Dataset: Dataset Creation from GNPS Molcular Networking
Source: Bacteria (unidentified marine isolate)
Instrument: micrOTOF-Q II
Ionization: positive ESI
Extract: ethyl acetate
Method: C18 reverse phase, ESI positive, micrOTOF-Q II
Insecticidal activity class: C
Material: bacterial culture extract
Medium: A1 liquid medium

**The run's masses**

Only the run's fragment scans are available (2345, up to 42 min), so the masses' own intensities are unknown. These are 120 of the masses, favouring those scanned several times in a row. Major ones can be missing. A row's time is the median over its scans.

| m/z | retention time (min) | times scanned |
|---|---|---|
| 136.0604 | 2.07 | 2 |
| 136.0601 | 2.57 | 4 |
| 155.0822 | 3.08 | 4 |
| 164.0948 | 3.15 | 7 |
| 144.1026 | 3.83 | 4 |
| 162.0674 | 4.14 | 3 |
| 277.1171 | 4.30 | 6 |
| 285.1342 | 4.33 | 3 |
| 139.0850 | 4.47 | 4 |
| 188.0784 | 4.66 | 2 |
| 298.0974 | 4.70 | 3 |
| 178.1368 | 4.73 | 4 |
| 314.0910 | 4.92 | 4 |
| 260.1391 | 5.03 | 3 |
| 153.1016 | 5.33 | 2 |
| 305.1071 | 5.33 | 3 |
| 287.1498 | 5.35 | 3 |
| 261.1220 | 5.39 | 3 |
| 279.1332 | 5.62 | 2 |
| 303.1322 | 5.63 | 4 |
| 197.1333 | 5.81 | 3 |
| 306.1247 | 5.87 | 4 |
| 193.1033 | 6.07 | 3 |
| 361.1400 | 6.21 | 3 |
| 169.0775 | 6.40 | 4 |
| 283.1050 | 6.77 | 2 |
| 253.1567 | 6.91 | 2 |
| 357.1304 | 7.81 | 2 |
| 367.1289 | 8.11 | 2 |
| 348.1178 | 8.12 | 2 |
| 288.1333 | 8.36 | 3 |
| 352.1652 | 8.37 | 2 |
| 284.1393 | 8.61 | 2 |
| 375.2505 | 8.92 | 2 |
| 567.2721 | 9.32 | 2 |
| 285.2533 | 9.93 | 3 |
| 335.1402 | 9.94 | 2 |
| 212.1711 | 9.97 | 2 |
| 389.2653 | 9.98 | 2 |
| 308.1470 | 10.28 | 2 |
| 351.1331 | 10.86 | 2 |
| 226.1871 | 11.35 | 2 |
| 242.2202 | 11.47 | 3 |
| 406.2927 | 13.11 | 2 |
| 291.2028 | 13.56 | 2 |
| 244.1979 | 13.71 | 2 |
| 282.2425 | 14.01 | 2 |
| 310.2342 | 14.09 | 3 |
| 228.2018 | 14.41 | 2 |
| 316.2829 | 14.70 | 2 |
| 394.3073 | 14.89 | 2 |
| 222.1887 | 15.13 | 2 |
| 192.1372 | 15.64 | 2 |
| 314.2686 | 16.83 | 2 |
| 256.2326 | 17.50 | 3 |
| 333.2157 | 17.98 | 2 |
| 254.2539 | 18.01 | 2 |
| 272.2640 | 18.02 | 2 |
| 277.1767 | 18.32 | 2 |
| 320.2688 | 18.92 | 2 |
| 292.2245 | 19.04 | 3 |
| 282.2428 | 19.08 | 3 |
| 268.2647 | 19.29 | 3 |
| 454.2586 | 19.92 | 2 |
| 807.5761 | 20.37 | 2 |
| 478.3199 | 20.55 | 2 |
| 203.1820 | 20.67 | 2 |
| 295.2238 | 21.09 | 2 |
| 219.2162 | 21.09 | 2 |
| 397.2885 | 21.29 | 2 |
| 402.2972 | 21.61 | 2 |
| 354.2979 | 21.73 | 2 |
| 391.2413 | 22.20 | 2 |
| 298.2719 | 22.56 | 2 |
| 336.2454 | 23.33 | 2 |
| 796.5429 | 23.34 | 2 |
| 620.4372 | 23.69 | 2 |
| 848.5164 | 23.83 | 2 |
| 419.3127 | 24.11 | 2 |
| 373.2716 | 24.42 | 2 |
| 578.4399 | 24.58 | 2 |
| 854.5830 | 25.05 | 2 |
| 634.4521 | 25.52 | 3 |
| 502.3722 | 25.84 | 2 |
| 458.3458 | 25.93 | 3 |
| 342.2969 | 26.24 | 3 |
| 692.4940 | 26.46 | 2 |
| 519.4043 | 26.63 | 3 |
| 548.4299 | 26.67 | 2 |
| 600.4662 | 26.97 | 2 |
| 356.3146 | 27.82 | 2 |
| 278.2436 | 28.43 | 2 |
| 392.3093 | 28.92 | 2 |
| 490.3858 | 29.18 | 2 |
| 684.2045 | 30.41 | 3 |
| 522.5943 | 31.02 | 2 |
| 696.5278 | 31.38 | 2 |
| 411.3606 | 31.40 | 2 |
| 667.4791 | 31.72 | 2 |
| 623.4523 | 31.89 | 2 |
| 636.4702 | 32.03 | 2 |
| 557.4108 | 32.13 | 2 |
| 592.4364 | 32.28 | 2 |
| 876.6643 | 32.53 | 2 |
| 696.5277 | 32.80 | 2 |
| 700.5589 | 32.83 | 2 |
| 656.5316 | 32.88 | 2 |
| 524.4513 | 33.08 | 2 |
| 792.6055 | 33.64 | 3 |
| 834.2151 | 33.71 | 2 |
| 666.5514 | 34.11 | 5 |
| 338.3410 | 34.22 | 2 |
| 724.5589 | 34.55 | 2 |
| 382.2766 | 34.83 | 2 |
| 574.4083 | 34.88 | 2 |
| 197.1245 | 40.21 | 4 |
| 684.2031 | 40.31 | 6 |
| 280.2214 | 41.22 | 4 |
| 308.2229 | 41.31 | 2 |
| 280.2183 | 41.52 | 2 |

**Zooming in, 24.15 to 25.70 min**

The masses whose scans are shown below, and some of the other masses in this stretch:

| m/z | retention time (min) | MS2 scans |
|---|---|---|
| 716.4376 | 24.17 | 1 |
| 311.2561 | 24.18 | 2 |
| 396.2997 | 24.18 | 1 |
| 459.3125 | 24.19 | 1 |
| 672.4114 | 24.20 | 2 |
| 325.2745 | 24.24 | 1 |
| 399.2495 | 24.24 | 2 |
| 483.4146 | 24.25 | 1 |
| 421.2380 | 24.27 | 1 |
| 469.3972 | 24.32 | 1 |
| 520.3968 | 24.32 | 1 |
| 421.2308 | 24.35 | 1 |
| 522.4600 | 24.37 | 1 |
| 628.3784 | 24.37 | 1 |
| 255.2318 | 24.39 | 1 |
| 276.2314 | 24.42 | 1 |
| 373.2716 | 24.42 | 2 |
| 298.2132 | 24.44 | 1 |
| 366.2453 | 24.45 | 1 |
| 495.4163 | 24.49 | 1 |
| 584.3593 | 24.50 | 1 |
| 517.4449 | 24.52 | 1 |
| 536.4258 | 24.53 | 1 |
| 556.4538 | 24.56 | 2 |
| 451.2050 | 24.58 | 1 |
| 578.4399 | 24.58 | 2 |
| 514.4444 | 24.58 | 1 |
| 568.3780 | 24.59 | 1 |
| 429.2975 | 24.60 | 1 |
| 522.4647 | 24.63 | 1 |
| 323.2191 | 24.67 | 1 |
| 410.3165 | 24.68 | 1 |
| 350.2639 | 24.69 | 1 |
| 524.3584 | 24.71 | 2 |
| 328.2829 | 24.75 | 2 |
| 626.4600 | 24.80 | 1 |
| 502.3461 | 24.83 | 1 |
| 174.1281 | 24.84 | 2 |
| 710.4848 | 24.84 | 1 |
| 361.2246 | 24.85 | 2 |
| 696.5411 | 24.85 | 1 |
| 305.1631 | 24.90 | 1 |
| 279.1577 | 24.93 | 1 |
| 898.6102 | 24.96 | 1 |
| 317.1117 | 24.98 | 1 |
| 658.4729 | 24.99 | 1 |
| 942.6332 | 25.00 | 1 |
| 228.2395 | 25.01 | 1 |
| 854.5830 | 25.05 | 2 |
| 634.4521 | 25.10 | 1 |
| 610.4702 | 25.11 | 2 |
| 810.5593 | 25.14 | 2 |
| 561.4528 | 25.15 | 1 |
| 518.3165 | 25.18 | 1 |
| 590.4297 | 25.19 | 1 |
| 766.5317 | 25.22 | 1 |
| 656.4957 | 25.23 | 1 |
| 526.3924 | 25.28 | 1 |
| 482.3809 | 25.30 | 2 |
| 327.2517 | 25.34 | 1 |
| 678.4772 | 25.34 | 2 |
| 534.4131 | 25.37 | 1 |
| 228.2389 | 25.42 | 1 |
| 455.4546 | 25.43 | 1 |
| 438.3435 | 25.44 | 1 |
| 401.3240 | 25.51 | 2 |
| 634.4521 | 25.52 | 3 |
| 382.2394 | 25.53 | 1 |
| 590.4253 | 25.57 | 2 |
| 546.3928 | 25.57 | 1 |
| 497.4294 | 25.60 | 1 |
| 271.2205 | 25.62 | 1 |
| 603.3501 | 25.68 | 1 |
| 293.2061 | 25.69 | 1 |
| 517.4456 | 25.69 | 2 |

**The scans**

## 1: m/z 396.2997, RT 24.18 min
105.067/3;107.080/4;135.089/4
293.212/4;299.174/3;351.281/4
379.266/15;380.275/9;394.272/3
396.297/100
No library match. No confident formula.

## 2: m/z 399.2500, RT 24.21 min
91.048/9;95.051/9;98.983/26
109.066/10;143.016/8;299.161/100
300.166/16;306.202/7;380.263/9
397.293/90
[M+H]+ of C18H39O7P; best candidate, uncertain: Tri(butoxyethyl)phosphate, CCCCOCCOP(=O)(OCCOCCCC)OCCOCCCC. (p = 0.58). Likely class: Organic phosphoric acids and derivatives.
Peak formulas, by exact mass:
98.983 = H4O4P+
109.066 = C7H9O+
299.161 = C12H28O6P+
Structure candidates for C18H39O7P [M+H]+, most likely first:
Tri(butoxyethyl)phosphate, CCCCOCCOP(=O)(OCCOCCCC)OCCOCCCC, p=67%
tris(1-propoxypropyl) phosphate, CCCOC(CC)OP(=O)(OC(CC)OCCC)OC(CC)OCCC, p=3%
not listed, p=30%

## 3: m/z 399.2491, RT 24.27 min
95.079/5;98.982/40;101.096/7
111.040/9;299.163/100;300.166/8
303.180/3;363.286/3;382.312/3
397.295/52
[M+H]+ of C18H39O7P; best candidate, uncertain: Tri(butoxyethyl)phosphate, CCCCOCCOP(=O)(OCCOCCCC)OCCOCCCC. (p = 0.60). Likely class: Organic phosphoric acids and derivatives.
Peak formulas, by exact mass:
101.096 = C6H13O+
299.163 = C12H28O6P+
Structure candidates for C18H39O7P [M+H]+, most likely first:
Tri(butoxyethyl)phosphate, CCCCOCCOP(=O)(OCCOCCCC)OCCOCCCC, p=66%
not listed, p=34%

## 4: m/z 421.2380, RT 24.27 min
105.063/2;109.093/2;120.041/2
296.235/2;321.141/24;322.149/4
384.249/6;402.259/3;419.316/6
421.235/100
[M+Na]+ of C18H39O7P; best candidate, uncertain: Tri(butoxyethyl)phosphate, CCCCOCCOP(=O)(OCCOCCCC)OCCOCCCC. This ion alone may not settle the call. (p = 0.55).
Peak formulas, by exact mass:
321.141 = C12H27NaO6P+
421.235 = precursor

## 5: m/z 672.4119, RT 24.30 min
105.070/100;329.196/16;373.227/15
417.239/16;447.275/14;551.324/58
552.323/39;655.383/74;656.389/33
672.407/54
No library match. No confident formula. Mass differences fit NH3 to 655.383.

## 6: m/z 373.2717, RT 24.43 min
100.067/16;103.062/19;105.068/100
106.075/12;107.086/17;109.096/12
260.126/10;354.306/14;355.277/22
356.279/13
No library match. No confident formula. Small ions: 107.086 C8H11+.

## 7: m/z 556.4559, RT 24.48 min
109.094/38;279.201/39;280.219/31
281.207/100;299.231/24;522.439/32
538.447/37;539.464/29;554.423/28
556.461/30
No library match. No confident formula. Mass differences fit H2O to 538.447.

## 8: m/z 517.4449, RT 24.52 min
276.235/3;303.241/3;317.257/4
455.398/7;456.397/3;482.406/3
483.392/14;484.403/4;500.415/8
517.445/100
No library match. Candidate ion formulas, none certain: C31H57N4O2+, score 0.29. Mass differences fit NH3 to 500.415, H2O + NH3 to 482.406.

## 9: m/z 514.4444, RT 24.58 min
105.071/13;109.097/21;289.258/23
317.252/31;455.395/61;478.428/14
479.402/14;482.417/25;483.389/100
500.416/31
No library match. No confident formula. Mass differences fit CH4O to 482.417, H2O + NH3 to 479.402.

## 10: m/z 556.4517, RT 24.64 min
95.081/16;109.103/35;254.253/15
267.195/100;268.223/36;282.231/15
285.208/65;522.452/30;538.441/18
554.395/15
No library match. No confident formula. Mass differences fit H2O to 538.441. Small ions: 109.103 C8H13+.

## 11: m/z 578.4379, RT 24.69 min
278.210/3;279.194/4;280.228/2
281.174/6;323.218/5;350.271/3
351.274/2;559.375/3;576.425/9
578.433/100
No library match. Candidate ion formulas, none certain: C34H60NO6+, score 0.17.

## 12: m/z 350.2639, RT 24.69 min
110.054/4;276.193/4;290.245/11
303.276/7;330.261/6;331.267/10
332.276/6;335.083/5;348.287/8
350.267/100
Best ion formula, uncertain: C19H37NNaO3+. This ion alone may not settle the call.

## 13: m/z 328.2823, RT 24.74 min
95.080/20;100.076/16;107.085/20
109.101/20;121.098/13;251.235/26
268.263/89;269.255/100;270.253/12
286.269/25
Best ion formula, uncertain: C19H38NO3+. This scan alone may not settle the call. (p = 0.81).
Peak formulas, by exact mass:
100.076 = C5H10NO+
107.085 = C8H11+
109.101 = C8H13+
251.235 = C17H31O+ (loss of C2H7NO2)
268.263 = C17H34NO+ (loss of C2H4O2)

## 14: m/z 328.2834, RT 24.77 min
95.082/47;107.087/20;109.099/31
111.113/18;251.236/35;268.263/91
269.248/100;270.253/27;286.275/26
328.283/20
Best ion formula, uncertain: C19H38NO3+. (p = 0.83).
Peak formulas, by exact mass:
107.087 = C8H11+
109.099 = C8H13+
251.236 = C17H31O+ (loss of C2H7NO2)
268.263 = C17H34NO+ (loss of C2H4O2)
269.248 = C17H33O2+ (loss of C2H5NO)
286.275 = C17H36NO2+ (loss of C2H2O)
328.283 = precursor

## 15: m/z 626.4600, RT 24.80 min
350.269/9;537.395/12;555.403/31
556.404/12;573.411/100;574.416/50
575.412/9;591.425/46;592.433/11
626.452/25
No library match. Candidate ion formulas, none certain: C35H64NO8+, score 0.54. Under C35H64NO8+: fragment formulas: 591.425 C35H59O7+, 573.411 C35H57O6+, 555.403 C35H55O5+, 537.395 C35H53O4+, 350.269 C21H36NO3+. Mass differences fit H2O + NH3 to 591.425.

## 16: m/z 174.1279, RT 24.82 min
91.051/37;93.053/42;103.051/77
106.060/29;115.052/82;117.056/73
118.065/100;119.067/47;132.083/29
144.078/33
Likely formula C12H15N ([M+H]+, ion C12H16N+). Some main peaks are unassigned, so the spectrum may be mixed.

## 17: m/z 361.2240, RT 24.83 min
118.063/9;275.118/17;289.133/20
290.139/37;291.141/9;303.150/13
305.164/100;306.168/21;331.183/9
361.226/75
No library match. Candidate ion formulas, none certain: C24H29N2O+, score 0.08.

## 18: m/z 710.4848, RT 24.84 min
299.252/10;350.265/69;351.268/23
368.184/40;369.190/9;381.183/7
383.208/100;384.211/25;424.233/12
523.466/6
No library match. Candidate ion formulas, none certain: C39H68NO10+, score 0.15.

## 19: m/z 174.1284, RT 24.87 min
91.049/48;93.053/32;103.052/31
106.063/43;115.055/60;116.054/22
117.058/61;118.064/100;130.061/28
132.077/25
Composition C12H16N+; not identified further. This scan alone may not settle the call.

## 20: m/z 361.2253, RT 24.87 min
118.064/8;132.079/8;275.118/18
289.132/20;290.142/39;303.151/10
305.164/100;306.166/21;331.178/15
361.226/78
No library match. Candidate ion formulas, none certain: C24H29N2O+, score 0.16. Mass differences fit C4H8 to 305.164.

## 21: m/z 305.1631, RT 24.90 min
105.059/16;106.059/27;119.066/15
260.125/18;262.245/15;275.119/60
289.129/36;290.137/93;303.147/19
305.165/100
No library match. Candidate ion formulas, none certain: C20H21N2O+, score 0.67. The first would be C20H20N2O as [M+H]+. Under C20H21N2O+: peaks explained: 289.129 C19H17N2O+, 275.119 C18H15N2O+.

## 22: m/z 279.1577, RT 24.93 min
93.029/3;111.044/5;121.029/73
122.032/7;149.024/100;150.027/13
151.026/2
Likely formula C16H22O4 ([M+H]+, ion C16H23O4+). (p = 1.00).
Peak formulas, by exact mass:
111.044 = C6H7O2+
121.029 = C7H5O2+
149.024 = C8H5O3+

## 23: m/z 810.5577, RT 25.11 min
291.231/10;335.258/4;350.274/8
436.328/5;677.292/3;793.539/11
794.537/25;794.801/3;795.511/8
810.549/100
Likely formula C41H76O14 ([M+NH4]+, ion C41H80NO14+). This scan alone may not settle the call. (p = 0.82).
Peak formulas, by exact mass:
291.231 = C19H31O2+
335.258 = C21H35O3+
436.328 = C22H46NO7+
810.549 = precursor
Structure candidates for C41H76O14 [M+NH4]+, most likely first:
CCCCCCCCCc1ccc(OCCOCCOCCOCCOCCOCCOCCOCCOCCOCCOCCOCCOCCO)cc1, p=42%
CCC(C)CCC(CC)c1ccc(OCCOCCOCCOCCOCCOCCOCCOCCOCCOCCOCCOCCOCCO)cc1, p=3%
not listed, p=55%

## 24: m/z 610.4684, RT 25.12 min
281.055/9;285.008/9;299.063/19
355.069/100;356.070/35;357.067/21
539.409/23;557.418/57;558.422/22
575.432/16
Likely formula C35H60O7 ([M+NH4]+, ion C35H64NO7+). Some main peaks are unassigned, so the spectrum may be mixed.

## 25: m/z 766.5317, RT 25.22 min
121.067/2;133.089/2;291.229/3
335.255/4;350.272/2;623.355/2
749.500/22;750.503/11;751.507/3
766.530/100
Best ion formula, uncertain: C39H76NO13+. (p = 0.82).
Peak formulas, by exact mass:
291.229 = C19H31O2+
335.255 = C21H35O3+
623.355 = C30H55O13+
749.500 = C39H73O13+ (loss of NH3)
766.530 = precursor

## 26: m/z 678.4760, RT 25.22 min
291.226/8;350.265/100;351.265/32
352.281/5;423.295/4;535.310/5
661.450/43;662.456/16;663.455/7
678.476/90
Best ion formula, uncertain: C35H68NO11+. This scan alone may not settle the call. (p = 0.82).
Peak formulas, by exact mass:
350.265 = C21H36NO3+
351.265 = C25H35O+
352.281 = C21H38NO3+
423.295 = C21H43O8+
535.310 = C26H47O11+
661.450 = C35H65O11+ (loss of NH3)
678.476 = precursor

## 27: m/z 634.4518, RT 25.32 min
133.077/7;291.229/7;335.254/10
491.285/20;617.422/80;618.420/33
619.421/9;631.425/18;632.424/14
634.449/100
Best ion formula, uncertain: C33H64NO10+. This scan alone may not settle the call. (p = 0.87).
Peak formulas, by exact mass:
291.229 = C19H31O2+
335.254 = C21H35O3+
491.285 = C24H43O10+
617.422 = C33H61O10+ (loss of NH3)
618.420 = C32H60NO10+ (loss of CH4)
634.449 = precursor

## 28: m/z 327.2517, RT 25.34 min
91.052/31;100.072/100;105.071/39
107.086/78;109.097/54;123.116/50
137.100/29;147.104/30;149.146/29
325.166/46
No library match. No confident formula. Small ions: 107.086 C8H11+.

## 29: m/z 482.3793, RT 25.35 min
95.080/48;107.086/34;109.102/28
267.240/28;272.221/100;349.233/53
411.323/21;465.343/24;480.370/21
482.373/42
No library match. No confident formula. Small ions: 109.102 C8H13+, 107.086 C8H11+.

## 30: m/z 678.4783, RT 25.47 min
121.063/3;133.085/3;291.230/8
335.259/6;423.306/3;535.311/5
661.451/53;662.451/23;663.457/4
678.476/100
Composition C35H68NO11+; not identified further. (p = 0.96).
Peak formulas, by exact mass:
121.063 = C8H9O+
133.085 = C6H13O3+
291.230 = C19H31O2+
535.311 = C26H47O11+
661.451 = C35H65O11+ (loss of NH3)
662.451 = C34H64NO11+ (loss of CH4)
678.476 = precursor

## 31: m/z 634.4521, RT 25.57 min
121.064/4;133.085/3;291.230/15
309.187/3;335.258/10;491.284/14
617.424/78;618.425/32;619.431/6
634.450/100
Composition C33H64NO10+; not identified further. (p = 0.91).
Peak formulas, by exact mass:
121.064 = C8H9O+
291.230 = C19H31O2+
335.258 = C21H35O3+
491.284 = C24H43O10+
617.424 = C33H61O10+ (loss of NH3)
634.450 = precursor

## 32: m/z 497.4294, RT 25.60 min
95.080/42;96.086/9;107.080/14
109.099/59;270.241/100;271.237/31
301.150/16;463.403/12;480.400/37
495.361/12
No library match. No confident formula. Mass differences fit NH3 to 480.400.

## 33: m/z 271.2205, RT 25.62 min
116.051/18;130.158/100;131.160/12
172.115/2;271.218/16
Likely formula C15H30N2S ([M+H]+, ion C15H31N2S+). (p = 0.98). Likely class: Thioureas.
Peak formulas, by exact mass:
130.158 = C8H20N+
271.218 = precursor
Structure candidates for C15H30N2S [M+H]+, most likely first:
1,1-dibutyl-3-cyclohexylthiourea, CCCCN(CCCC)C(=S)NC1CCCCC1, p=36%
3-cyclohexyl-1,1-bis(2-methylpropyl)thiourea, CC(C)CN(CC(C)C)C(=S)NC1CCCCC1, p=15%
not listed, p=49%

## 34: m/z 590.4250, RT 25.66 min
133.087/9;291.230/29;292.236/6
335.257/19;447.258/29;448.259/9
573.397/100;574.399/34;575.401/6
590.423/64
Best ion formula, uncertain: C31H60NO9+. (p = 0.57).
Peak formulas, by exact mass:
291.230 = C19H31O2+
447.258 = C22H39O9+
573.397 = C31H57O9+ (loss of NH3)
590.423 = precursor
Structure candidates for C31H56O9 [M+NH4]+, most likely first:
CCCCCCCCCc1ccc(OCCOCCOCCOCCOCCOCCOCCOCCO)cc1, p=13%
CCCCCCC(C)(C)c1ccc(OCCOCCOCCOCCOCCOCCOCCOCCO)cc1, p=7%
not listed, p=80%

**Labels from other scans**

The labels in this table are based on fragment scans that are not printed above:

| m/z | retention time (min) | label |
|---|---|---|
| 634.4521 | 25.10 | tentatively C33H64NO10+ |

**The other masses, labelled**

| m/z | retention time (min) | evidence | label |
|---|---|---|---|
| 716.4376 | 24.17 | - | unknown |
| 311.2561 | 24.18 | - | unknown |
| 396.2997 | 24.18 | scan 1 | unknown |
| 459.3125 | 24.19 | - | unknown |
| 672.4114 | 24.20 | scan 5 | unknown |
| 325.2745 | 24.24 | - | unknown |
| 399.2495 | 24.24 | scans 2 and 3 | tentatively Tri(butoxyethyl)phosphate, C18H39O7P [M+H]+, usually a lab contaminant |
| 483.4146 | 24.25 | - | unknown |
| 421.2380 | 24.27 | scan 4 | tentatively Tri(butoxyethyl)phosphate, C18H39O7P [M+Na]+, usually a lab contaminant |
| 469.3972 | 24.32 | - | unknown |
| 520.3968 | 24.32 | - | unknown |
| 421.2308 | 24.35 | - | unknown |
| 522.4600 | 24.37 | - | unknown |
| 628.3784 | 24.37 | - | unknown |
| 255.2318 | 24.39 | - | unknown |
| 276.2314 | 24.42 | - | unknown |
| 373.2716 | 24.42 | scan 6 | unknown |
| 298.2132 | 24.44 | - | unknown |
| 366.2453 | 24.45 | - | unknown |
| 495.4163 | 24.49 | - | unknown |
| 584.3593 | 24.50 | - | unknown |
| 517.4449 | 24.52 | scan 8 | unknown |
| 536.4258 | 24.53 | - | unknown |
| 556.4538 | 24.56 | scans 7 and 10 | unknown |
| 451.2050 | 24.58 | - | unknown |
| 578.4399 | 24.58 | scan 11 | unknown |
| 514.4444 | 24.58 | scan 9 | unknown |
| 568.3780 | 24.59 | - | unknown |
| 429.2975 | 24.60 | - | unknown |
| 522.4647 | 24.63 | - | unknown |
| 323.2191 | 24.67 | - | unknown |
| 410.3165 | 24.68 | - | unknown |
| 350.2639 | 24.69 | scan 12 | tentatively C19H37NNaO3+ |
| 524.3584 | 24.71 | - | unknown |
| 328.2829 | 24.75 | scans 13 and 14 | tentatively C19H38NO3+ |
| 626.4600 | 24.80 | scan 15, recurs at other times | unknown (perhaps background, or a peak's tail) |
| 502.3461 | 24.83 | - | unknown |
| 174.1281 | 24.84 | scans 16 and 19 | probably C12H15N [M+H]+ (the spectrum may be mixed) |
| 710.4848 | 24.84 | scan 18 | unknown |
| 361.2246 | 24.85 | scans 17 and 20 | unknown |
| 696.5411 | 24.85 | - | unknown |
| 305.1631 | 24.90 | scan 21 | unknown |
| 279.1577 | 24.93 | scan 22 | probably C16H22O4 [M+H]+ |
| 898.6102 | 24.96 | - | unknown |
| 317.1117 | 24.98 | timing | probably [M+K]+ of the molecule that gives 279.1577 (C16H22O4) |
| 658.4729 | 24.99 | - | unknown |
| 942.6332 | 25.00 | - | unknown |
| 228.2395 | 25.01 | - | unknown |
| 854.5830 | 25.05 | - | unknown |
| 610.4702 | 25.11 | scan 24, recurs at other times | probably C35H60O7 [M+NH4]+ (the spectrum may be mixed) (perhaps background, or a peak's tail) |
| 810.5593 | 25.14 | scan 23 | probably C41H76O14 [M+NH4]+ |
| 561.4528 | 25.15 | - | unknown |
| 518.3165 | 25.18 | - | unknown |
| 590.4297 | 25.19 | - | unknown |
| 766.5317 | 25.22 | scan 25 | tentatively C39H76NO13+ |
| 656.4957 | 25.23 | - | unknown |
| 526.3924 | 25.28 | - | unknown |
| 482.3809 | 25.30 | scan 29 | unknown |
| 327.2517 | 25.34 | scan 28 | unknown |
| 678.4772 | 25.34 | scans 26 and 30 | tentatively C35H68NO11+ |
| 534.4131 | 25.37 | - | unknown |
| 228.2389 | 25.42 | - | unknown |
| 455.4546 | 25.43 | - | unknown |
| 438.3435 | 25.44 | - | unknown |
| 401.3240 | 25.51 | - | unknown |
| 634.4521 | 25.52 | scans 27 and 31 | tentatively C33H64NO10+ |
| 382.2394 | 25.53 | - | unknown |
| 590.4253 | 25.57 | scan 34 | tentatively C31H60NO9+ |
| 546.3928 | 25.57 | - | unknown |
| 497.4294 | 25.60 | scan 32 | unknown |
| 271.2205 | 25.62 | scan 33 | probably C15H30N2S [M+H]+ |
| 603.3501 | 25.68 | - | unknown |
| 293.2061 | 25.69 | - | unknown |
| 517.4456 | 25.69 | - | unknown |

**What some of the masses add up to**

- At 24.93 min, 2 masses probably come from one molecule, C16H22O4: 279.1577 [M+H]+ and 317.1117 [M+K]+.